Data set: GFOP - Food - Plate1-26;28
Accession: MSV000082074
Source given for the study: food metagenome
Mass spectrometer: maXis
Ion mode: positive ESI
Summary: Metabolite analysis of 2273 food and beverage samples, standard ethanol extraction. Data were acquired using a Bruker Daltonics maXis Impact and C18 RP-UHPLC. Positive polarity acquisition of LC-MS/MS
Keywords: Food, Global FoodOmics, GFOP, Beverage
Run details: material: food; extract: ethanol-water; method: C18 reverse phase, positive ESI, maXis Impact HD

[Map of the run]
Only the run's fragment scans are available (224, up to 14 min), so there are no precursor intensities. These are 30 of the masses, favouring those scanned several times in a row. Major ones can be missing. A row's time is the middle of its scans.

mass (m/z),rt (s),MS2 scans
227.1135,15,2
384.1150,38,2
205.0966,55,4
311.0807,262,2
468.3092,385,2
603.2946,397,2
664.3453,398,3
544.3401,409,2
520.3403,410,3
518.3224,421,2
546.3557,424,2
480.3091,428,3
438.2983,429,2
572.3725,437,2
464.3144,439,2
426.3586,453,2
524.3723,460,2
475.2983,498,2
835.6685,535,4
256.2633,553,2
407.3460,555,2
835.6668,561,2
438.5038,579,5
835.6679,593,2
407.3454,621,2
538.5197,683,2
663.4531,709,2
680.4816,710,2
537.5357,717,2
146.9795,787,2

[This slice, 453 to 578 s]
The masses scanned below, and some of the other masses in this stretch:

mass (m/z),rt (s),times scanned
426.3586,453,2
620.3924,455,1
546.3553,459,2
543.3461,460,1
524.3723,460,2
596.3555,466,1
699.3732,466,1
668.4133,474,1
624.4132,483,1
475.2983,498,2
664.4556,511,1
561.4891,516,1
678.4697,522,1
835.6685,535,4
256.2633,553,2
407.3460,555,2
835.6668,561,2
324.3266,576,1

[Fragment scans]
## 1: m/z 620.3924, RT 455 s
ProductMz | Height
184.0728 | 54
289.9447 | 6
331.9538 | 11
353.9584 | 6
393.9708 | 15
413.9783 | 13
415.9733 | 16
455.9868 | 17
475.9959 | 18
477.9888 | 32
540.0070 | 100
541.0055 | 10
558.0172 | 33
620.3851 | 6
Best ion formula, uncertain: C31H59NO9P+. Much of the strong signal is not assigned to this ion.

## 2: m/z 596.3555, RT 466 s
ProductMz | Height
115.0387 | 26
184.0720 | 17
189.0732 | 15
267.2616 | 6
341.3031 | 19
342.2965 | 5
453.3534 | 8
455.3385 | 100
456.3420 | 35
Ion formula C28H55NO10P+; adduct and structure open. A better scan would help confirm this.

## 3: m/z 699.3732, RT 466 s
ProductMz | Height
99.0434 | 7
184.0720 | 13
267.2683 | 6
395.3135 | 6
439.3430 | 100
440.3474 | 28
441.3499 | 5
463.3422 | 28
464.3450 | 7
Tentatively the lipid PI 23:1;O (C32H59O14P, [M+H]+). Confidence 0.77.
Annotated peaks:
  99.0434 C5H7O2+
  267.2683 C18H35O+
  395.3135 C24H43O4+
  439.3430 C26H47O5+
  463.3422 C28H47O5+

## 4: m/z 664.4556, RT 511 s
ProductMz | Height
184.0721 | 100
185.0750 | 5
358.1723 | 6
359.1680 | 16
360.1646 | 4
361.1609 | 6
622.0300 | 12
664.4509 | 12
Best ion formula, uncertain: C34H67NO9P+. Confidence 0.72.
Annotated peaks:
  184.0721 C5H15NO4P+
  361.1609 C13H30O9P+
  664.4509 C34H67NO9P+ precursor

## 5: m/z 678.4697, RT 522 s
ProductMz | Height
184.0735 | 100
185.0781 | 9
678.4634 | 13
Likely the lipid PC 27:1;O (C35H68NO9P, [M+H]+). Confidence 0.71.
Annotated peaks:
  184.0735 C5H15NO4P+
  678.4634 C35H69NO9P+ precursor

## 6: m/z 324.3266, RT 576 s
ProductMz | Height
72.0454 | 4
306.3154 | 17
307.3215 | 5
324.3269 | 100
Likely formula C21H41NO ([M+H]+, ion C21H42NO+). Confidence 0.76.
Annotated peaks:
  306.3154 C21H40N+ loss of H2O
  324.3269 C21H42NO+ precursor

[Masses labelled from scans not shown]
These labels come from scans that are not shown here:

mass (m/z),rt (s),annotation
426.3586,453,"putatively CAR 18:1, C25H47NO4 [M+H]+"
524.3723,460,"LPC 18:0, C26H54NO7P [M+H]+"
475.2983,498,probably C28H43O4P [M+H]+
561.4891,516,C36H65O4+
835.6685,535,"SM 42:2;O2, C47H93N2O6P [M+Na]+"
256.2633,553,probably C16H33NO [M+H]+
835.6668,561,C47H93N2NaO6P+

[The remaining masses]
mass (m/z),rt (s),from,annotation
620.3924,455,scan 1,tentatively C31H59NO9P+ (the spectrum may be mixed)
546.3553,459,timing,probably [M+Na]+ of the molecule that gives 524.3723 (LPC 18:0)
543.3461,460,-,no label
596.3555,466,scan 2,probably C28H55NO10P+
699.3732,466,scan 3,"tentatively PI 23:1;O, C32H59O14P [M+H]+"
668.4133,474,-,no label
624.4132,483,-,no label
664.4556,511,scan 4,tentatively C34H67NO9P+
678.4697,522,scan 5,"likely PC 27:1;O, C35H68NO9P [M+H]+"
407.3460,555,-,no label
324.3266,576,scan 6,probably C21H41NO [M+H]+

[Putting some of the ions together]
- At 460 s, 2 masses probably come from one molecule, LPC 18:0 (C26H54NO7P): 524.3723 [M+H]+ and 546.3553 [M+Na]+.